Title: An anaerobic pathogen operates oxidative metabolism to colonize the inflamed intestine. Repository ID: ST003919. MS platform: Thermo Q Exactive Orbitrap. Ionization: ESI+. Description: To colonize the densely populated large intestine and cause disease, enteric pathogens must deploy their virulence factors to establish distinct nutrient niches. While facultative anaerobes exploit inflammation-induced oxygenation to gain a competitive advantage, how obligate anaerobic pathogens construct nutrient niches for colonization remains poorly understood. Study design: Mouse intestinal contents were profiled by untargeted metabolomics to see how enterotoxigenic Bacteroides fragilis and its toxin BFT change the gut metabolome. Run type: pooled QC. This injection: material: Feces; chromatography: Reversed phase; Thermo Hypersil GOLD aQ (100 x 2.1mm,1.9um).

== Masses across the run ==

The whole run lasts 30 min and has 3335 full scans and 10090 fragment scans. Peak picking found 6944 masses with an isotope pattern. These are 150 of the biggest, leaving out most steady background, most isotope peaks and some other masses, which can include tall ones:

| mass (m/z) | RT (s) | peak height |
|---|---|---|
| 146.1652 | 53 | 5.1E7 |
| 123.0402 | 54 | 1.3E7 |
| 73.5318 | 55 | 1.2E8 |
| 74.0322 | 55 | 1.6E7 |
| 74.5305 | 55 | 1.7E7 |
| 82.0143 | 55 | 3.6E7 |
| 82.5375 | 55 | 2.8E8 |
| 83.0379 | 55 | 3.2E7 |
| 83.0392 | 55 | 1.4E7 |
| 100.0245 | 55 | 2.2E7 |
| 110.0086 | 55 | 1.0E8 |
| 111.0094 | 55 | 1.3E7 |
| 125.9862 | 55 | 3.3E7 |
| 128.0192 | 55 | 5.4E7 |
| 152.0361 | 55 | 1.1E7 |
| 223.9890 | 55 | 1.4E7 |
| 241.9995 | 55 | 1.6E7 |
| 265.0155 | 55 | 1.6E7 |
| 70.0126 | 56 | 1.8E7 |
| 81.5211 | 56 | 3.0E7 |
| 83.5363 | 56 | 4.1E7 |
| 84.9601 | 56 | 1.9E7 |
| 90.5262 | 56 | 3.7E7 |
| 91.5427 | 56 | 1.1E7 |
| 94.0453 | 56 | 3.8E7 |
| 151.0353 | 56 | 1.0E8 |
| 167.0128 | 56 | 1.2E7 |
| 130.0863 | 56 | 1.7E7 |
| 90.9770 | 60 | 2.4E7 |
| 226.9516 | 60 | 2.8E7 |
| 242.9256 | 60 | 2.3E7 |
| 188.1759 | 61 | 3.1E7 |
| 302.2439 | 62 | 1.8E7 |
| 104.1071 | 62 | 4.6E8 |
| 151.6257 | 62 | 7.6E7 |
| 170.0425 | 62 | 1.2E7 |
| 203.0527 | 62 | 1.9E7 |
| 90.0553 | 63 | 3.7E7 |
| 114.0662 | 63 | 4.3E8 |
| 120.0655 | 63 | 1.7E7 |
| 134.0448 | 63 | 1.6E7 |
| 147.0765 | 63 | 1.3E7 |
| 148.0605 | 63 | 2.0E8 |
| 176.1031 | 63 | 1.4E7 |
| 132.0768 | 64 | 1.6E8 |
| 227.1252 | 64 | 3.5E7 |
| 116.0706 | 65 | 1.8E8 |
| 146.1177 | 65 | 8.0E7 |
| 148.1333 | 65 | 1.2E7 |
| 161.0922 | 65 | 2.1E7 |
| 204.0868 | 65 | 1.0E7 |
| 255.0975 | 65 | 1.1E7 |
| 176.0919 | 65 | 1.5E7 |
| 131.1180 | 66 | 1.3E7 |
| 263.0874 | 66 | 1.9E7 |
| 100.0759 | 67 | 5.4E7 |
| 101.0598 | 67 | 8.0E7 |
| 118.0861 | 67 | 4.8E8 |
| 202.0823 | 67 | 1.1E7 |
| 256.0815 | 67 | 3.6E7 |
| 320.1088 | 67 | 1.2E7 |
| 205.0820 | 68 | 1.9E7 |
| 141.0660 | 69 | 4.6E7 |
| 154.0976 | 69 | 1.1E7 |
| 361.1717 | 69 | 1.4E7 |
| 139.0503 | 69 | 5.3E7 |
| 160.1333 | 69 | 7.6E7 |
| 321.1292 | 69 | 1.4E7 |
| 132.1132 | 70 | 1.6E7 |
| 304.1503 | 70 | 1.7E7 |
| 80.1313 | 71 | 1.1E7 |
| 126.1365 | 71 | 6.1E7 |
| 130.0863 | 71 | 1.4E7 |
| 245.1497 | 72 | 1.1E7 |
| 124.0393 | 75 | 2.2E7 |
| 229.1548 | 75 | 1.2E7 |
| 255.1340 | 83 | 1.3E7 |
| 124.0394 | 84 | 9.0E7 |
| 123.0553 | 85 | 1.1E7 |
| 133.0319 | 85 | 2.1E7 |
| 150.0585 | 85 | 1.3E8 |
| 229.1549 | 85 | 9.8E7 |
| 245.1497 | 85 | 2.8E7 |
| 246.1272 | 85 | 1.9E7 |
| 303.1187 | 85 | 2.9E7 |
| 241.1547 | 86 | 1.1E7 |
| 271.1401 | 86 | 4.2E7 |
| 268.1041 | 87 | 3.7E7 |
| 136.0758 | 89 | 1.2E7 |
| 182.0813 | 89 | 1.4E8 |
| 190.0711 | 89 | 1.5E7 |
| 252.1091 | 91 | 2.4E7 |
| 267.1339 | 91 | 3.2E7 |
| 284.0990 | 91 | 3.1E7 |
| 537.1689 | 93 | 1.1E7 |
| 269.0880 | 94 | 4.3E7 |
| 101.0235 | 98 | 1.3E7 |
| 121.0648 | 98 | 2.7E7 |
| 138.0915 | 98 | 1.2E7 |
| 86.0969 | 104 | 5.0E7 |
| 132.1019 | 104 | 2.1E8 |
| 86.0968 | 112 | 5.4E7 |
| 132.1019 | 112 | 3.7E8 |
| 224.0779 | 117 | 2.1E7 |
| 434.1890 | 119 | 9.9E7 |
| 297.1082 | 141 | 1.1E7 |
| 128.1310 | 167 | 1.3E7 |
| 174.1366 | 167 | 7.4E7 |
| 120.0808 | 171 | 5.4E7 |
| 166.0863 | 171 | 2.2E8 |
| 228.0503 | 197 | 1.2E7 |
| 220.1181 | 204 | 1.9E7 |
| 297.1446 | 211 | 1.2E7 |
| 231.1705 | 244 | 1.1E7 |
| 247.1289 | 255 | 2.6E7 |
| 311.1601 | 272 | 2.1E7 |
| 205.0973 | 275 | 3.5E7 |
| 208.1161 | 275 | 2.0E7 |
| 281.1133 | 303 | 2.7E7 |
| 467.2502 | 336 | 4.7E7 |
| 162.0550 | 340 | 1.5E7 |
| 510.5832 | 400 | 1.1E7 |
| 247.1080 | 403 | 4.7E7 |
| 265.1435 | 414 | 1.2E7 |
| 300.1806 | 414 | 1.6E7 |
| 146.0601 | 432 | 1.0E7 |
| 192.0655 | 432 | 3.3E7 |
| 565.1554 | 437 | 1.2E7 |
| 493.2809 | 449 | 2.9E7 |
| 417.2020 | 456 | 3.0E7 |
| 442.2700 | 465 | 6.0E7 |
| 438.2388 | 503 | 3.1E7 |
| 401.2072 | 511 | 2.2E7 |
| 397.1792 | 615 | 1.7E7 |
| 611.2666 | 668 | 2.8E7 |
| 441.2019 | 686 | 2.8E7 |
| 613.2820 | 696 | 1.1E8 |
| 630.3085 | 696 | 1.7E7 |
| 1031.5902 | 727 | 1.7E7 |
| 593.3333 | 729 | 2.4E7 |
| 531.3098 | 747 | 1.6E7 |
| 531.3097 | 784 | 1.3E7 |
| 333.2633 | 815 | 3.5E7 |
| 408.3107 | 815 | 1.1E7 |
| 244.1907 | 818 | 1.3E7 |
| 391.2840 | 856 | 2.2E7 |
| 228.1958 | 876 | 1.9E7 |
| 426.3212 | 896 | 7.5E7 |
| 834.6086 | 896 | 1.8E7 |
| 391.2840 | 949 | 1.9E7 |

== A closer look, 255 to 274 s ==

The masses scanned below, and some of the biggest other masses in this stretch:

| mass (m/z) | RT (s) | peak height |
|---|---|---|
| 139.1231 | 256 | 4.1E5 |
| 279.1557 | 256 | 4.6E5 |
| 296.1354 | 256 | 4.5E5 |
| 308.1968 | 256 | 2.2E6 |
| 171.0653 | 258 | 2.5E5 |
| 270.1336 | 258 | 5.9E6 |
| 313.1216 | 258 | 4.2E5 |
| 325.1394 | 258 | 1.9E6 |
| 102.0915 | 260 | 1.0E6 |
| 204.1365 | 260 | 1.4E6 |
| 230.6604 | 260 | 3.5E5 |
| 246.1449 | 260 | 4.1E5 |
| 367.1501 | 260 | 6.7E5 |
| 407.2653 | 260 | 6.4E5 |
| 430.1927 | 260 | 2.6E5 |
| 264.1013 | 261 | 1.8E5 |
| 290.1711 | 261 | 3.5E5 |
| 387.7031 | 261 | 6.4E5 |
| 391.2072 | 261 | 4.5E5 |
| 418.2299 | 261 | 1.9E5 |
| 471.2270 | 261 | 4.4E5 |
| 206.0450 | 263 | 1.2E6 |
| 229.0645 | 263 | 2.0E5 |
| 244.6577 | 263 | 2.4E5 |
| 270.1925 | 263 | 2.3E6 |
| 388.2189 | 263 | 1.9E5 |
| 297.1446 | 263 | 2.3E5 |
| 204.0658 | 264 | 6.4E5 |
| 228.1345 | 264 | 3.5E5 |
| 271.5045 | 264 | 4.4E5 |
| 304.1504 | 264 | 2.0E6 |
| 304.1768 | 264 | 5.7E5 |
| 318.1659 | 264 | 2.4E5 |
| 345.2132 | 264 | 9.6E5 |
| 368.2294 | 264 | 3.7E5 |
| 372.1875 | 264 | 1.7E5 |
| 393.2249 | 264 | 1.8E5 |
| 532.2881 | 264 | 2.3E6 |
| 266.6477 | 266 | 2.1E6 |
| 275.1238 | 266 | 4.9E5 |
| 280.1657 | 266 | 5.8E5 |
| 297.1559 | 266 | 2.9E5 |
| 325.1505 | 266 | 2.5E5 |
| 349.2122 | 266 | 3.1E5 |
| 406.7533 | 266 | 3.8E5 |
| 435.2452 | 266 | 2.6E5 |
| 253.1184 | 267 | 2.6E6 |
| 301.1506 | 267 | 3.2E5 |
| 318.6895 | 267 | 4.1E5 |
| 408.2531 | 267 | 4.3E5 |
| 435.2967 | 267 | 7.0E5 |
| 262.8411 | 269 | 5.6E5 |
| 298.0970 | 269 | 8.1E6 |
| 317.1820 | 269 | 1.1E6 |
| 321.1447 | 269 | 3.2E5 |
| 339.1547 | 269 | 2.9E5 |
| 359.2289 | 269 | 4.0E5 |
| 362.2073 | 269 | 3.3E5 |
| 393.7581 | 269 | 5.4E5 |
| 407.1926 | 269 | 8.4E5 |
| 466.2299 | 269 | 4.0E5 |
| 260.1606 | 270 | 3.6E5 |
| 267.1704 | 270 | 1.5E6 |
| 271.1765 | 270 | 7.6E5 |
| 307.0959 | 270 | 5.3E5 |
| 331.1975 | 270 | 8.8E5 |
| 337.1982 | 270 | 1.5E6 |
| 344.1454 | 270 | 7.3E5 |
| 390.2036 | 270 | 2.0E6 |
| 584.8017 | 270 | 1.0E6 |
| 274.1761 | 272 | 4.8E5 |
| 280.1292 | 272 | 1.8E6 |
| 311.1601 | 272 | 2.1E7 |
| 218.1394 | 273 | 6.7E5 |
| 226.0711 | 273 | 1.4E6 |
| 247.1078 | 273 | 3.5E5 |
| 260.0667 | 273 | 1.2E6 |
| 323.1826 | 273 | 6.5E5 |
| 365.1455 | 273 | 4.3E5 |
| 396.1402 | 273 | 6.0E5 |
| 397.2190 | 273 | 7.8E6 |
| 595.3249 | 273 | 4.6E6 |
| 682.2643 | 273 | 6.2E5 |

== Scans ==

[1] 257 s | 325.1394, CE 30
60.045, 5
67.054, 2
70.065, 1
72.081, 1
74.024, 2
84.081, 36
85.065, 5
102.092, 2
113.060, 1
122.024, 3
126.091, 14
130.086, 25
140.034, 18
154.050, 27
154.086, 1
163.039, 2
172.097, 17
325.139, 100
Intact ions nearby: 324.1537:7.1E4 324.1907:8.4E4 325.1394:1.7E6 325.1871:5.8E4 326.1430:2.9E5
Tentative formulas, best first: C15H21N2O6+, score 0.84. The first would be C15H20N2O6 as [M+H]+. If C15H21N2O6+: assigned product ions: 172.097 C8H14NO3+, 163.039 C9H7O3+, 154.086 C8H12NO2+, 154.050 C7H8NO3+, 140.034 C6H6NO3+, 130.086 C6H12NO2+, 126.091 C7H12NO+, 122.024 C6H4NO2+, 102.092 C5H12NO+, 85.065 C5H9O+, 84.081 C5H10N+, 74.024 C2H4NO2+, 67.054 C5H7+, 60.045 C2H6NO+.

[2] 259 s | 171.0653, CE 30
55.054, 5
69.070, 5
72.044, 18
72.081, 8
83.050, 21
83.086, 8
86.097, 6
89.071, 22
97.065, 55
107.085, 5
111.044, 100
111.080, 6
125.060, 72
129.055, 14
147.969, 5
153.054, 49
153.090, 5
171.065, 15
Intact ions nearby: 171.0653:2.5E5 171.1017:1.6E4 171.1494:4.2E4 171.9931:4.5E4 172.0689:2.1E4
Likely formula C8H10O4 ([M+H]+, ion C8H11O4+). Confidence 0.84.
Peak assignments:
- 55.054 C4H7+
- 69.070 C5H9+
- 83.050 C5H7O+ (loss of C3H4O3)
- 83.086 C6H11+ (loss of C2O4)
- 97.065 C6H9O+ (loss of C2H2O3)
- 111.044 C6H7O2+ (loss of C2H4O2)
- 125.060 C7H9O2+ (loss of CH2O2)
- 129.055 C6H9O3+ (loss of C2H2O)
- 153.054 C8H9O3+ (loss of H2O)
- 171.065 C8H11O4+ (precursor)

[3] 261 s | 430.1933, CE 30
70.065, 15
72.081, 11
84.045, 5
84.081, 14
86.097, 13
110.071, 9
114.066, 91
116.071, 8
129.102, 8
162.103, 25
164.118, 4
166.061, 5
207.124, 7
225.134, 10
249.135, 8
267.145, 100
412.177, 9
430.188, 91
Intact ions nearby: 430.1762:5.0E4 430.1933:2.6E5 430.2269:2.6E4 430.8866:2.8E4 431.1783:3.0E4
By mass alone: 162.103 C9H12N3+, 129.102 C6H13N2O+, 116.071 C5H10NO2+, 114.066 C4H8N3O+, 110.071 C5H8N3+, 84.081 C5H10N+, 84.045 C4H6NO+, 72.081 C4H10N+, 70.065 C4H8N+. Possible markers: 70.065 (proline immonium). Tentative formulas, best first: C17H28N5O8+, score 0.37.

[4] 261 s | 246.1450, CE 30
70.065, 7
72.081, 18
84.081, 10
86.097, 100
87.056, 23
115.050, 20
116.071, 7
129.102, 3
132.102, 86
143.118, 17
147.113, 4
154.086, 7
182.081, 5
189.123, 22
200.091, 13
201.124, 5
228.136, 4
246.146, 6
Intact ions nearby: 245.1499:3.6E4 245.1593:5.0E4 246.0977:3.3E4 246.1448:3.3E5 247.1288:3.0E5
[M+H]+ of C10H19N3O4; a weak lead is Gly-Gly-Leu, CC(C)CC(NC(=O)CNC(=O)CN)C(=O)O or something close to it. Confidence 0.59. Class: Carboxylic acids and derivatives.
Peak assignments:
- 70.065 C4H8N+
- 72.081 C4H10N+
- 84.081 C5H10N+
- 86.097 C5H12N+
- 87.056 C3H7N2O+
- 115.050 C4H7N2O2+
- 116.071 C5H10NO2+
- 132.102 C6H14NO2+
- 143.118 C7H15N2O+
- 154.086 C8H12NO2+ (loss of C2H8N2O2)
- 182.081 C9H12NO3+
- 189.123 C8H17N2O3+ (loss of C2H3NO)
- 200.091 C9H14NO4+ (loss of CH6N2)
- 201.124 C9H17N2O3+ (loss of CH3NO)
- 246.146 C10H20N3O4+ (precursor)

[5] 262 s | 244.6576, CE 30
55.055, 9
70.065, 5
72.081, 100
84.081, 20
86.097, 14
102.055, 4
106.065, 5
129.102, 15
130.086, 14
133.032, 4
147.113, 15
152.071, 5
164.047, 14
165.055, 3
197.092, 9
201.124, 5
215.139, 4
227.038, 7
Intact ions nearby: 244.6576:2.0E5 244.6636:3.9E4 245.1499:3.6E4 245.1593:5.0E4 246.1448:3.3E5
Unknown. The spectrum may be mixed.

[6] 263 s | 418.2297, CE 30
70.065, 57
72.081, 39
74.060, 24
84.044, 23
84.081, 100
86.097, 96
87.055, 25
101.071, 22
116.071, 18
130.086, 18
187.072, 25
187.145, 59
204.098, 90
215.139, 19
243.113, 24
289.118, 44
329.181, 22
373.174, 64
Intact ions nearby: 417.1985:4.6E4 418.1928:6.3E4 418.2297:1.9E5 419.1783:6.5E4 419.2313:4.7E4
By mass alone: 130.086 C6H12NO2+, 116.071 C5H10NO2+, 101.071 C4H9N2O+, 87.055 C3H7N2O+, 86.097 C5H12N+, 84.081 C5H10N+, 84.044 C4H6NO+, 74.060 C3H8NO+, 72.081 C4H10N+, 70.065 C4H8N+. Possible markers: 86.097 (leucine or isoleucine immonium), 84.081 (lysine or pipecolate immonium), 84.044 (glutamate or glutamine fragment). Tentative formulas, best first: C17H32N5O7+, score 0.46.

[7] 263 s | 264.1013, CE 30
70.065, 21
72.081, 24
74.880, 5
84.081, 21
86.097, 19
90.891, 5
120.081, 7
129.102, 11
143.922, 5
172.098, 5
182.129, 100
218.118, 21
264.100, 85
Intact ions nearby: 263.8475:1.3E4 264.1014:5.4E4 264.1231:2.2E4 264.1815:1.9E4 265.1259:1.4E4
Tentative formulas, best first: C9H18N3O4S+, score 0.80. The first would be C9H17N3O4S as [M+H]+. If C9H18N3O4S+: peaks explained: 182.129 C9H16N3O+, 172.098 C8H14NO3+, 129.102 C6H13N2O+, 120.081 C8H10N+, 86.097 C5H12N+, 84.081 C5H10N+, 72.081 C4H10N+, 70.065 C4H8N+. The spectrum may be mixed.

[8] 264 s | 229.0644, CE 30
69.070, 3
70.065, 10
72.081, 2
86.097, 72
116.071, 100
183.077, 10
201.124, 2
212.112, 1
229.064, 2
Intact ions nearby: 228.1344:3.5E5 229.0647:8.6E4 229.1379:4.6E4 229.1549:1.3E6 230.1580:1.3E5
Tentative formulas, best first: C9H13N2O3S+, score 0.82. The first would be C9H12N2O3S as [M+H]+. If C9H13N2O3S+: peaks explained: 183.077 C8H11N2O3+, 116.071 C5H10NO2+, 70.065 C4H8N+. The spectrum may be mixed.

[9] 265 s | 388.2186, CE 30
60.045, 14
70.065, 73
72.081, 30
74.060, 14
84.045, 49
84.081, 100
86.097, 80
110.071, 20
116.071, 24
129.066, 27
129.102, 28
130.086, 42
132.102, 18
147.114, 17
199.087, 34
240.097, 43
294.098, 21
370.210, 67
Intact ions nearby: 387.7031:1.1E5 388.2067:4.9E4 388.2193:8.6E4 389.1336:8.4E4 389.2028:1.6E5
Best ion formula, uncertain: C16H30N5O6+. Confidence 0.56. The spectrum may be mixed.
Peak assignments:
- 60.045 C2H6NO+
- 70.065 C4H8N+
- 72.081 C4H10N+
- 74.060 C3H8NO+
- 84.045 C4H6NO+
- 84.081 C5H10N+
- 86.097 C5H12N+
- 110.071 C5H8N3+
- 116.071 C5H10NO2+
- 129.066 C5H9N2O2+
- 129.102 C6H13N2O+
- 130.086 C6H12NO2+
- 132.102 C6H14NO2+
- 147.114 C6H15N2O2+
- 199.087 C12H11N2O+
- 240.097 C10H14N3O4+
- 370.210 C16H28N5O5+ (loss of H2O)

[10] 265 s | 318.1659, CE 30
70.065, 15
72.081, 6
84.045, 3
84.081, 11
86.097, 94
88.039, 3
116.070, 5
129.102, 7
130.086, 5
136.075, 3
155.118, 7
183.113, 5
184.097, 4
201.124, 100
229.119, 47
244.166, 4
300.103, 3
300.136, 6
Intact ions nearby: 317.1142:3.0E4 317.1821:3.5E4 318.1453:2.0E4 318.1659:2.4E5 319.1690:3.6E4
Likely formula C13H23N3O6 ([M+H]+, ion C13H24N3O6+). Confidence 0.96.
Peak assignments:
- 70.065 C4H8N+
- 72.081 C4H10N+
- 84.081 C5H10N+
- 86.097 C5H12N+
- 116.070 C5H10NO2+
- 129.102 C6H13N2O+
- 130.086 C6H12NO2+
- 155.118 C8H15N2O+
- 183.113 C9H15N2O2+
- 184.097 C9H14NO3+
- 201.124 C9H17N2O3+
- 229.119 C10H17N2O4+ (loss of C3H7NO2)
- 244.166 C11H22N3O3+ (loss of C2H2O3)

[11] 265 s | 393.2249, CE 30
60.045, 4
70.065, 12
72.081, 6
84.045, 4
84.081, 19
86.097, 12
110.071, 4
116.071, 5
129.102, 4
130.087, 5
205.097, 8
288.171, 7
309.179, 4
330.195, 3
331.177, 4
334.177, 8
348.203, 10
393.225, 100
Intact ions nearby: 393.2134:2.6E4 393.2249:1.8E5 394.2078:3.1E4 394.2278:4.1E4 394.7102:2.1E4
Best ion formula, uncertain: C18H29N6O4+. Confidence 0.63.
Peak assignments:
- 60.045 C2H6NO+
- 70.065 C4H8N+
- 72.081 C4H10N+
- 84.045 C4H6NO+
- 84.081 C5H10N+
- 86.097 C5H12N+
- 110.071 C5H8N3+
- 116.071 C5H10NO2+
- 129.102 C6H13N2O+
- 130.087 C6H12NO2+
- 205.097 C11H13N2O2+
- 288.171 C16H22N3O2+
- 309.179 C14H23N5O3+•
- 331.177 C17H23N4O3+ (loss of CH6N2O)
- 334.177 C17H24N3O4+ (loss of CH5N3)
- 348.203 C17H26N5O3+ (loss of CH3NO)
- 393.225 C18H29N6O4+ (precursor)

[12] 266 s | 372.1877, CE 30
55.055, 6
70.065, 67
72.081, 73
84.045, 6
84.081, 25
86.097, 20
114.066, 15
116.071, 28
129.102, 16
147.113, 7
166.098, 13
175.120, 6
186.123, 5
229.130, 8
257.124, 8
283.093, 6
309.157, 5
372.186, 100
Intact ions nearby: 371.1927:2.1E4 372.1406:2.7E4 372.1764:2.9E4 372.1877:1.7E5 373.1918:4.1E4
Likely formula C15H25N5O6 ([M+H]+, ion C15H26N5O6+). Confidence 0.76.
Peak assignments:
- 55.055 C4H7+
- 70.065 C4H8N+
- 72.081 C4H10N+
- 84.045 C4H6NO+
- 84.081 C5H10N+
- 86.097 C5H12N+
- 114.066 C4H8N3O+
- 116.071 C5H10NO2+
- 129.102 C6H13N2O+
- 147.113 C6H15N2O2+
- 166.098 C8H12N3O+
- 175.120 C6H15N4O2+
- 186.123 C8H16N3O2+
- 229.130 C9H17N4O3+
- 283.093 C12H15N2O6+ (loss of C3H11N3)
- 309.157 C14H21N4O4+ (loss of CH5NO2)
- 372.186 C15H26N5O6+ (precursor)

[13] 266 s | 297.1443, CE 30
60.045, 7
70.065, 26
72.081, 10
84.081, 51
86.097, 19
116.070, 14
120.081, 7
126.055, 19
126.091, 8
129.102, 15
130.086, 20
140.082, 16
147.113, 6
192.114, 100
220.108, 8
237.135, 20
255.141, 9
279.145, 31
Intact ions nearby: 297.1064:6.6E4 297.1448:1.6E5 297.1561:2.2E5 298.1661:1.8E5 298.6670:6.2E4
By mass alone: 147.113 C6H15N2O2+, 140.082 C6H10N3O+, 130.086 C6H12NO2+, 129.102 C6H13N2O+, 126.091 C7H12NO+, 126.055 C6H8NO2+, 120.081 C8H10N+, 116.070 C5H10NO2+, 86.097 C5H12N+, 84.081 C5H10N+, 72.081 C4H10N+, 70.065 C4H8N+, 60.045 C2H6NO+. Possible markers: 86.097 (leucine or isoleucine immonium), 84.081 (lysine or pipecolate immonium), 70.065 (proline immonium). The spectrum may be mixed.

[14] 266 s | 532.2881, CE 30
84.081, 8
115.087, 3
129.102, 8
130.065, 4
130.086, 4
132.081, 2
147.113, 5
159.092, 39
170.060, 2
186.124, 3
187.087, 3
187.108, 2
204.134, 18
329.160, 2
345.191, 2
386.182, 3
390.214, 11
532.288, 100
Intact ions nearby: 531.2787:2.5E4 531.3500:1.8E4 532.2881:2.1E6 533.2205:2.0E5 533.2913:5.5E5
[M+H]+ of C25H37N7O6; a weak lead is CC(N)C(=O)NC(C)C(=O)NC(Cc1c[nH]c2ccccc12)C(=O)NCC(=O)NC(CCCCN)C(=O)O or something close to it. Confidence 0.69.
Peak assignments:
- 84.081 C5H10N+
- 115.087 C5H11N2O+
- 129.102 C6H13N2O+
- 130.065 C9H8N+
- 130.086 C6H12NO2+
- 132.081 C9H10N+
- 147.113 C6H15N2O2+
- 159.092 C10H11N2+
- 170.060 C11H8NO+
- 186.124 C8H16N3O2+
- 187.087 C11H11N2O+
- 187.108 C8H15N2O3+
- 204.134 C8H18N3O3+
- 386.182 C19H24N5O4+
- 390.214 C19H28N5O4+
- 532.288 C25H38N7O6+ (precursor)

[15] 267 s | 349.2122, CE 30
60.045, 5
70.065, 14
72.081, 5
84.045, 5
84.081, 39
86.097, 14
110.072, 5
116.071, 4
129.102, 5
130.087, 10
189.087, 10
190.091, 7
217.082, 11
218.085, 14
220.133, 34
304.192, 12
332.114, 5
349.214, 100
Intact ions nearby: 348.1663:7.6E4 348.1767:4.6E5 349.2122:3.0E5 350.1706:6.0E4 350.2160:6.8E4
Precursor loses CH3NO to 304.192. Tentative formulas, best first: C19H29N2O4+, score 0.73. The first would be C19H28N2O4 as [M+H]+. If C19H29N2O4+: assigned product ions: 304.192 C18H26NO3+, 220.133 C13H18NO2+, 189.087 C7H13N2O4+, 130.087 C6H12NO2+, 129.102 C6H13N2O+, 116.071 C5H10NO2+, 86.097 C5H12N+, 84.081 C5H10N+, 84.045 C4H6NO+, 72.081 C4H10N+, 70.065 C4H8N+, 60.045 C2H6NO+.

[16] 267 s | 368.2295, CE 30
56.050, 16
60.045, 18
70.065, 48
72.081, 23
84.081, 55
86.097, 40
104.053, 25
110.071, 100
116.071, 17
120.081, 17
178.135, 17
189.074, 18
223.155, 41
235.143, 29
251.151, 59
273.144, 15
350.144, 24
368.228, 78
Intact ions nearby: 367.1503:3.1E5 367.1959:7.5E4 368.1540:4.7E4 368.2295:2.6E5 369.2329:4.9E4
[M+H]+ of C17H29N5O4; a weak lead is CC(C)CC(N)C(=O)NC(Cc1cnc[nH]1)C(=O)NC(C(=O)O)C(C)C or something close to it. Confidence 0.50.
Peak assignments:
- 56.050 C3H6N+
- 60.045 C2H6NO+
- 70.065 C4H8N+
- 72.081 C4H10N+
- 84.081 C5H10N+
- 86.097 C5H12N+
- 110.071 C5H8N3+
- 116.071 C5H10NO2+
- 120.081 C8H10N+
- 178.135 C10H16N3+
- 223.155 C11H19N4O+
- 251.151 C12H19N4O2+
- 273.144 C10H19N5O4+•
- 368.228 C17H30N5O4+ (precursor)

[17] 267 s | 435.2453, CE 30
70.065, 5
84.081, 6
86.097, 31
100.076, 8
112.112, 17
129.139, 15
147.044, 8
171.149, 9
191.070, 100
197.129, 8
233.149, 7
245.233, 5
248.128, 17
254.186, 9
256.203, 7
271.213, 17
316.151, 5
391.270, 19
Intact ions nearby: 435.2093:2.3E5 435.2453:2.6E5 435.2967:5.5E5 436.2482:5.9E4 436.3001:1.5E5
By mass alone: 171.149 C9H19N2O+, 129.139 C7H17N2+, 112.112 C7H14N+, 100.076 C5H10NO+, 86.097 C5H12N+, 84.081 C5H10N+. Possible markers: 86.097 (leucine or isoleucine immonium). The spectrum may be mixed.

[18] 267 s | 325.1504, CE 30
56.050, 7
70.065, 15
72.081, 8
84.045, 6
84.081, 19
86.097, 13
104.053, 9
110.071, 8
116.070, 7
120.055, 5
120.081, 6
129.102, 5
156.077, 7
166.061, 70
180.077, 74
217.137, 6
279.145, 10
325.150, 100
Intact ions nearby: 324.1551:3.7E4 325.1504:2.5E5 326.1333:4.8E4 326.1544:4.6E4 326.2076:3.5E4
Best ion formula, uncertain: C14H21N4O5+. Confidence 0.66. Class: Carboxylic acids and derivatives.
Peak assignments:
- 56.050 C3H6N+
- 70.065 C4H8N+
- 72.081 C4H10N+
- 84.045 C4H6NO+
- 84.081 C5H10N+
- 86.097 C5H12N+
- 110.071 C5H8N3+
- 116.070 C5H10NO2+
- 120.055 C6H6N3+
- 120.081 C8H10N+
- 129.102 C6H13N2O+
- 156.077 C6H10N3O2+
- 166.061 C7H8N3O2+
- 180.077 C8H10N3O2+
- 279.145 C13H19N4O3+ (loss of CH2O2)
- 325.150 C14H21N4O5+ (precursor)

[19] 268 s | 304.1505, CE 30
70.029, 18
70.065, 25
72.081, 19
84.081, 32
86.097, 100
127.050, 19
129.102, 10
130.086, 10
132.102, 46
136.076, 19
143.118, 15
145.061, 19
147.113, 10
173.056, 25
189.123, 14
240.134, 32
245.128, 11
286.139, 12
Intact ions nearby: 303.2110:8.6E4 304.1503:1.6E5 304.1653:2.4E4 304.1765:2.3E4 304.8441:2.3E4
Likely formula C12H21N3O6 ([M+H]+, ion C12H22N3O6+). Confidence 0.97.
Peak assignments:
- 70.029 C3H4NO+
- 70.065 C4H8N+
- 72.081 C4H10N+
- 84.081 C5H10N+
- 86.097 C5H12N+
- 127.050 C5H7N2O2+
- 129.102 C6H13N2O+
- 130.086 C6H12NO2+
- 132.102 C6H14NO2+
- 136.076 C8H10NO+
- 143.118 C7H15N2O+
- 145.061 C5H9N2O3+
- 147.113 C6H15N2O2+
- 173.056 C6H9N2O4+
- 189.123 C8H17N2O3+
- 240.134 C11H18N3O3+ (loss of CH2O2 + H2O)
- 286.139 C12H20N3O5+ (loss of H2O)

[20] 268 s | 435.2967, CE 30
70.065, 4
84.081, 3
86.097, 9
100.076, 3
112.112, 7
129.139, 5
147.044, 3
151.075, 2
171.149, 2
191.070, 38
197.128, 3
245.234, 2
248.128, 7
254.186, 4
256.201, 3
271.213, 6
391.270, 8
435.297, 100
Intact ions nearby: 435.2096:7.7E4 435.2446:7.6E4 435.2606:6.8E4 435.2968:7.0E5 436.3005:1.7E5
Best ion formula, uncertain: C23H39N4O4+. This scan alone may not settle the call. Confidence 0.72.
Peak assignments:
- 70.065 C4H8N+
- 84.081 C5H10N+
- 86.097 C5H12N+
- 100.076 C5H10NO+
- 112.112 C7H14N+
- 129.139 C7H17N2+
- 147.044 C9H7O2+
- 151.075 C9H11O2+
- 171.149 C9H19N2O+
- 191.070 C11H11O3+
- 197.128 C10H17N2O2+
- 245.234 C12H29N4O+
- 248.128 C14H18NO3+
- 254.186 C13H24N3O2+
- 271.213 C13H27N4O2+
- 391.270 C21H35N4O3+ (loss of C2H4O)
- 435.297 C23H39N4O4+ (precursor)

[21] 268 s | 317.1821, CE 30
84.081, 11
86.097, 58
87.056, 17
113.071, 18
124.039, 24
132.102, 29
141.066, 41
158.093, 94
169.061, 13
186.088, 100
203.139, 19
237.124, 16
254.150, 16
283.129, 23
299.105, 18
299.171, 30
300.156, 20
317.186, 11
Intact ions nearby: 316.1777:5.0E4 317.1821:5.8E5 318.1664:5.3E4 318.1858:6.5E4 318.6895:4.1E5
Likely formula C13H24N4O5 ([M+H]+, ion C13H25N4O5+). This scan alone may not settle the call. Confidence 0.90.
Peak assignments:
- 84.081 C5H10N+
- 86.097 C5H12N+
- 87.056 C3H7N2O+
- 113.071 C5H9N2O+
- 124.039 C6H6NO2+
- 132.102 C6H14NO2+
- 141.066 C6H9N2O2+
- 158.093 C6H12N3O2+
- 169.061 C7H9N2O3+
- 186.088 C7H12N3O3+
- 203.139 C9H19N2O3+
- 237.124 C12H17N2O3+
- 254.150 C12H20N3O3+ (loss of CH5NO2)
- 299.171 C13H23N4O4+ (loss of H2O)
- 300.156 C13H22N3O5+ (loss of NH3)
Ranked candidates for C13H24N4O5 [M+H]+:
- Asn-Ala-Leu, CC(C)CC(NC(=O)C(C)NC(=O)C(N)CC(N)=O)C(=O)O, p=0.17
- Asn-Ala-Ile, CCC(C)C(NC(=O)C(C)NC(=O)C(N)CC(N)=O)C(=O)O, p=0.10
- not listed, p=0.73

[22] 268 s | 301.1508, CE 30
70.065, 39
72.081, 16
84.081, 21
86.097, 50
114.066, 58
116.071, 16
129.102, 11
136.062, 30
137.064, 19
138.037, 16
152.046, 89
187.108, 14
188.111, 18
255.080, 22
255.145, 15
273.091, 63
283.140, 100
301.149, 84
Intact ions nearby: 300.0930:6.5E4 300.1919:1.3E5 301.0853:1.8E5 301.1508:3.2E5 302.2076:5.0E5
Precursor loses H2O to 283.140. By mass alone: 152.046 C6H6N3O2+, 136.062 C5H6N5+, 116.071 C5H10NO2+, 114.066 C4H8N3O+, 86.097 C5H12N+, 72.081 C4H10N+, 70.065 C4H8N+. Possible markers: 136.062 (protonated adenine), 86.097 (leucine or isoleucine immonium), 70.065 (proline immonium). The spectrum may be mixed.

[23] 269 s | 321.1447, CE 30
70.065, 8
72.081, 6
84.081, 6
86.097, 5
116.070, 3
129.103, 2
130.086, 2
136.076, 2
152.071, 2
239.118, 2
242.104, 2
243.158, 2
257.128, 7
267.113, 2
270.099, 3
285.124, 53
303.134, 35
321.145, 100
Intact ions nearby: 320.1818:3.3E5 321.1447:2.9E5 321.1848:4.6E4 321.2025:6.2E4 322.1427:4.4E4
Best ion formula, uncertain: C16H21N2O5+. Confidence 0.82.
Peak assignments:
- 70.065 C4H8N+
- 72.081 C4H10N+
- 84.081 C5H10N+
- 86.097 C5H12N+
- 116.070 C5H10NO2+
- 136.076 C8H10NO+
- 257.128 C15H17N2O2+ (loss of CH2O2 + H2O)
- 285.124 C16H17N2O3+ (loss of 2 H2O)
- 303.134 C16H19N2O4+ (loss of H2O)
- 321.145 C16H21N2O5+ (precursor)

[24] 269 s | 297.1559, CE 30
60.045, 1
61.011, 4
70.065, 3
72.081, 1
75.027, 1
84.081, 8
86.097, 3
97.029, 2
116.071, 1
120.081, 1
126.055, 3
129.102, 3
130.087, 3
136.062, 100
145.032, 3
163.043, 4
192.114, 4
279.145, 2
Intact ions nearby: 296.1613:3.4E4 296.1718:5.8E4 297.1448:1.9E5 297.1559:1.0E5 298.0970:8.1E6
The ion is C13H21N4O4+. Another ion of the same compound would help confirm this. The spectrum may be mixed.

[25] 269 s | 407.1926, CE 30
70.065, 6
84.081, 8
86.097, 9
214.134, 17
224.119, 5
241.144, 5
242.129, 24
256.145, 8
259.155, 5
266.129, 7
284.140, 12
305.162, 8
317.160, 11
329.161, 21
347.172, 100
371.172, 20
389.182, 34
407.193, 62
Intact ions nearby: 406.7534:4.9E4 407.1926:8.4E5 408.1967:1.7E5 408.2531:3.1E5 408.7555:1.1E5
Best ion formula, uncertain: C19H27N4O6+. Confidence 0.56.
Peak assignments:
- 70.065 C4H8N+
- 84.081 C5H10N+
- 86.097 C5H12N+
- 214.134 C13H16N3+
- 224.119 C14H14N3+
- 242.129 C14H16N3O+
- 256.145 C15H18N3O+
- 266.129 C16H16N3O+
- 284.140 C16H18N3O2+
- 305.162 C15H21N4O3+
- 317.160 C16H21N4O3+ (loss of C3H6O3)
- 329.161 C17H21N4O3+ (loss of C2H6O3)
- 347.172 C17H23N4O4+ (loss of C2H4O2)
- 371.172 C19H23N4O4+ (loss of 2 H2O)
- 389.182 C19H25N4O5+ (loss of H2O)
- 407.193 C19H27N4O6+ (precursor)

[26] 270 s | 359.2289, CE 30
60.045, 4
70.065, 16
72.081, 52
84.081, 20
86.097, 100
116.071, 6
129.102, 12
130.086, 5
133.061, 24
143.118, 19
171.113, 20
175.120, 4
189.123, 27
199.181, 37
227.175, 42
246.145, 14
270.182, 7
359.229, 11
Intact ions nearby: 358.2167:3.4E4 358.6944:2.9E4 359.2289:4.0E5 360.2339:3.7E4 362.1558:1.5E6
Likely formula C16H30N4O5 ([M+H]+, ion C16H31N4O5+). Confidence 0.95. Class: Polypeptides.
Peak assignments:
- 60.045 C2H6NO+
- 70.065 C4H8N+
- 72.081 C4H10N+
- 84.081 C5H10N+
- 86.097 C5H12N+
- 116.071 C5H10NO2+
- 129.102 C6H13N2O+
- 130.086 C6H12NO2+
- 133.061 C4H9N2O3+
- 143.118 C7H15N2O+
- 171.113 C8H15N2O2+
- 189.123 C8H17N2O3+
- 199.181 C11H23N2O+
- 227.175 C12H23N2O2+
- 246.145 C10H20N3O4+
- 270.182 C13H24N3O3+ (loss of C3H7NO2)
- 359.229 C16H31N4O5+ (precursor)

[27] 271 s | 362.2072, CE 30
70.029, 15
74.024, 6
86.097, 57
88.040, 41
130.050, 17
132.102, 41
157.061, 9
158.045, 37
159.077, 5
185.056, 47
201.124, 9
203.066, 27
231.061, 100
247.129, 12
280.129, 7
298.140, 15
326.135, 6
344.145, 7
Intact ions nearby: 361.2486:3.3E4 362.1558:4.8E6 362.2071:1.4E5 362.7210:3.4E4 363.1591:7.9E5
Best ion formula, uncertain: C19H28N3O4+. This spectrum alone may not be enough to confirm it. Confidence 0.55. The spectrum may be mixed.
Peak assignments:
- 70.029 C3H4NO+
- 74.024 C2H4NO2+
- 86.097 C5H12N+
- 88.040 C3H6NO2+
- 130.050 C5H8NO3+
- 132.102 C6H14NO2+
- 157.061 C6H9N2O3+
- 158.045 C6H8NO4+
- 159.077 C6H11N2O3+
- 185.056 C7H9N2O4+
- 201.124 C9H17N2O3+
- 280.129 C13H18N3O4+ (loss of C6H10)
Ranked candidates for C19H27N3O4 [M+H]+:
- Val-Phe-Pro, CC(C)C(N)C(=O)NC(Cc1ccccc1)C(=O)N1CCCC1C(=O)O, p=0.25
- not listed, p=0.75

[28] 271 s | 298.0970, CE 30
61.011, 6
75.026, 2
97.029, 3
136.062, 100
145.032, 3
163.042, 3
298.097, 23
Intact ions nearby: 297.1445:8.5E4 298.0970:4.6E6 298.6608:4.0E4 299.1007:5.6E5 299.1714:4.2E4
[M+H]+ of 5'-methylthioadenosine (C11H15N5O3S); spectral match. CSCC1OC(n2cnc3c(N)ncnc32)C(O)C1O.
Peak assignments:
- 61.011 C2H5S+
- 75.026 C3H7S+
- 97.029 C5H5O2+
- 136.062 C5H6N5+ protonated adenine
- 145.032 C6H9O2S+
- 163.042 C6H11O3S+ from *C1OC(CSC)C(O)C1O
- 298.097 C11H16N5O3S+ (precursor)

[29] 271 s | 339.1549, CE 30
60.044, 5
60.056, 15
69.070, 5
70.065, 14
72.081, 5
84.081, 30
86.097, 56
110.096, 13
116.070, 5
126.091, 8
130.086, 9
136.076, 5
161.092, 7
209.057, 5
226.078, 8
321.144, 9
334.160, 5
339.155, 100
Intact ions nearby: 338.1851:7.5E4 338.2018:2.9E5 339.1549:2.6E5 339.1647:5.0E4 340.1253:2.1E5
Best ion formula, uncertain: C16H23N2O6+. Another ion of the same compound would help confirm this. Confidence 0.78.
Peak assignments:
- 60.044 C2H6NO+
- 69.070 C5H9+
- 70.065 C4H8N+
- 72.081 C4H10N+
- 84.081 C5H10N+
- 86.097 C5H12N+
- 110.096 C7H12N+
- 116.070 C5H10NO2+
- 126.091 C7H12NO+
- 130.086 C6H12NO2+
- 136.076 C8H10NO+
- 161.092 C6H13N2O3+
- 339.155 C16H23N2O6+ (precursor)

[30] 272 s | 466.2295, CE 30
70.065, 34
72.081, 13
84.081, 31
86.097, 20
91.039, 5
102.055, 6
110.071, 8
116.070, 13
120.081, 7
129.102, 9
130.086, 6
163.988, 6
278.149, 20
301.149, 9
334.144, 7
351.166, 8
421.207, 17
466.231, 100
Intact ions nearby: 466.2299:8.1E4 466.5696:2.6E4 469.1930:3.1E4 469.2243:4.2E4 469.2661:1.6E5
By mass alone: 130.086 C6H12NO2+, 120.081 C8H10N+, 116.070 C5H10NO2+, 110.071 C5H8N3+, 102.055 C4H8NO2+, 91.039 C3H7O3+, 86.097 C5H12N+, 84.081 C5H10N+, 72.081 C4H10N+, 70.065 C4H8N+. Possible markers: 120.081 (phenylalanine immonium), 110.071 (histidine immonium), 86.097 (leucine or isoleucine immonium). Tentative formulas, best first: C21H32N5O7+, score 0.24.

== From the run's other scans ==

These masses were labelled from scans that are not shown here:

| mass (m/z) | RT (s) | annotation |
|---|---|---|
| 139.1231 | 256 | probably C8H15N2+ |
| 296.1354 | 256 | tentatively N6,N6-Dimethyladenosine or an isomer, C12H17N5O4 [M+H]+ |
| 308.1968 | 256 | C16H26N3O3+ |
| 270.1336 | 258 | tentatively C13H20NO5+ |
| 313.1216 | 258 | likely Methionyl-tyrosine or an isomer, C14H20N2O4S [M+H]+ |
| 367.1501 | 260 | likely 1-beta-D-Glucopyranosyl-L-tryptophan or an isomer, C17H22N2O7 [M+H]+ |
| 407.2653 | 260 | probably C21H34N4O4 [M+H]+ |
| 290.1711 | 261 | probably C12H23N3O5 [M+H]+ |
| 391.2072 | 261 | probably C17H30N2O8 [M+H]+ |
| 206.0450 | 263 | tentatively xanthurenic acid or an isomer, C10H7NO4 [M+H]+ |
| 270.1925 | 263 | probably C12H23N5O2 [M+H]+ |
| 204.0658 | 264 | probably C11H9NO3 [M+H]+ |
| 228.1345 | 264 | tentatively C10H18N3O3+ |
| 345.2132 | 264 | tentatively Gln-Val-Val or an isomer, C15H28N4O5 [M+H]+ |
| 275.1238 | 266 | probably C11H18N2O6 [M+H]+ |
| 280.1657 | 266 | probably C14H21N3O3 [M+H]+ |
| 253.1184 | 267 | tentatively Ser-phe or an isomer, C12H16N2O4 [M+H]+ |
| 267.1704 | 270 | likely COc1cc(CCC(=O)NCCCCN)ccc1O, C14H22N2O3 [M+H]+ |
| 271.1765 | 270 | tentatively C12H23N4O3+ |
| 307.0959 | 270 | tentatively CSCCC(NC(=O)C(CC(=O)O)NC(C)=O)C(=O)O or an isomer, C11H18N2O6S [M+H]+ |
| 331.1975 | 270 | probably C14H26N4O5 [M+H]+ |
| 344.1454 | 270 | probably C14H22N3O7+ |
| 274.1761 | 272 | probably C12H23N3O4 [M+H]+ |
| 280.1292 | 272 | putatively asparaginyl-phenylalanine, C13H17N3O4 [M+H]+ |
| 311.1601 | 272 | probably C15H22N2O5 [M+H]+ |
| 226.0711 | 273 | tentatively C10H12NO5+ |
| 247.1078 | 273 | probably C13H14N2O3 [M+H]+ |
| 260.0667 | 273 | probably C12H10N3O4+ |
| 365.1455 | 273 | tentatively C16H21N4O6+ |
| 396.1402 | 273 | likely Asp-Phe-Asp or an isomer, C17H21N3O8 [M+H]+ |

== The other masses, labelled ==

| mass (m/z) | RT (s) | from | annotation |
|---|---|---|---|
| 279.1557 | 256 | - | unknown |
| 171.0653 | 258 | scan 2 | probably C8H10O4 [M+H]+ |
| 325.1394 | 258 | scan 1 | unknown |
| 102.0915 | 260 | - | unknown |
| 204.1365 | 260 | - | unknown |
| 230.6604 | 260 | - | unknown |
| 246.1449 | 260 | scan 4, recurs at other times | tentatively Gly-Gly-Leu or an isomer, C10H19N3O4 [M+H]+ (perhaps background, or a peak's tail) |
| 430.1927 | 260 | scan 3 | unknown |
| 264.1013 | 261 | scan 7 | unknown |
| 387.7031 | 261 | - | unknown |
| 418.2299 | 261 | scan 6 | unknown |
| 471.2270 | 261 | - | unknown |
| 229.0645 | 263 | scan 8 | unknown |
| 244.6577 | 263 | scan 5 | unknown |
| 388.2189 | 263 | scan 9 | tentatively C16H30N5O6+ (the spectrum may be mixed) |
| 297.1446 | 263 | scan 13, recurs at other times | unknown (perhaps background, or a peak's tail) |
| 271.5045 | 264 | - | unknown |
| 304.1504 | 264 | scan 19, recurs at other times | probably C12H21N3O6 [M+H]+ (perhaps background, or a peak's tail) |
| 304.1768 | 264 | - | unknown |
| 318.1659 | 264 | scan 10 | probably C13H23N3O6 [M+H]+ |
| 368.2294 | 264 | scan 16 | tentatively CC(C)CC(N)C(=O)NC(Cc1cnc[nH]1)C(=O)NC(C(=O)O)C(C)C or an isomer, C17H29N5O4 [M+H]+ |
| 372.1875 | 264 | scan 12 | probably C15H25N5O6 [M+H]+ |
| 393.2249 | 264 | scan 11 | tentatively C18H29N6O4+ |
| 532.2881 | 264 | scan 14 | tentatively CC(N)C(=O)NC(C)C(=O)NC(Cc1c[nH]c2ccccc12)C(=O)NCC(=O)NC(CCCCN)C(=O)O or an isomer, C25H37N7O6 [M+H]+ |
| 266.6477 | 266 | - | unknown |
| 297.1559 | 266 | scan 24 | probably C13H21N4O4+ (the spectrum may be mixed) |
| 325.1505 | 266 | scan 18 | tentatively C14H21N4O5+ |
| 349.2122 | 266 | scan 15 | unknown |
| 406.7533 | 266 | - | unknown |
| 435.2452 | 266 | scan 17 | unknown |
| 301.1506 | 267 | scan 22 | unknown |
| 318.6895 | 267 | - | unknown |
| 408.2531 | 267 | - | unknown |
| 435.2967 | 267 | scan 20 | tentatively C23H39N4O4+ |
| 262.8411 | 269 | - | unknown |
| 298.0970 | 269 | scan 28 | putatively 5'-methylthioadenosine, C11H15N5O3S [M+H]+ |
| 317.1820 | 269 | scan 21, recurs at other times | probably C13H24N4O5 [M+H]+ (perhaps background, or a peak's tail) |
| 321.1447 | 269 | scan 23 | tentatively C16H21N2O5+ |
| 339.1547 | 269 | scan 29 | tentatively C16H23N2O6+ |
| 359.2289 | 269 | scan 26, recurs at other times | probably C16H30N4O5 [M+H]+ (perhaps background, or a peak's tail) |
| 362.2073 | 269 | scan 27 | tentatively C19H28N3O4+ (the spectrum may be mixed) |
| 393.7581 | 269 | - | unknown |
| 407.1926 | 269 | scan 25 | tentatively C19H27N4O6+ |
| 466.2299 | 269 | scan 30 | unknown |
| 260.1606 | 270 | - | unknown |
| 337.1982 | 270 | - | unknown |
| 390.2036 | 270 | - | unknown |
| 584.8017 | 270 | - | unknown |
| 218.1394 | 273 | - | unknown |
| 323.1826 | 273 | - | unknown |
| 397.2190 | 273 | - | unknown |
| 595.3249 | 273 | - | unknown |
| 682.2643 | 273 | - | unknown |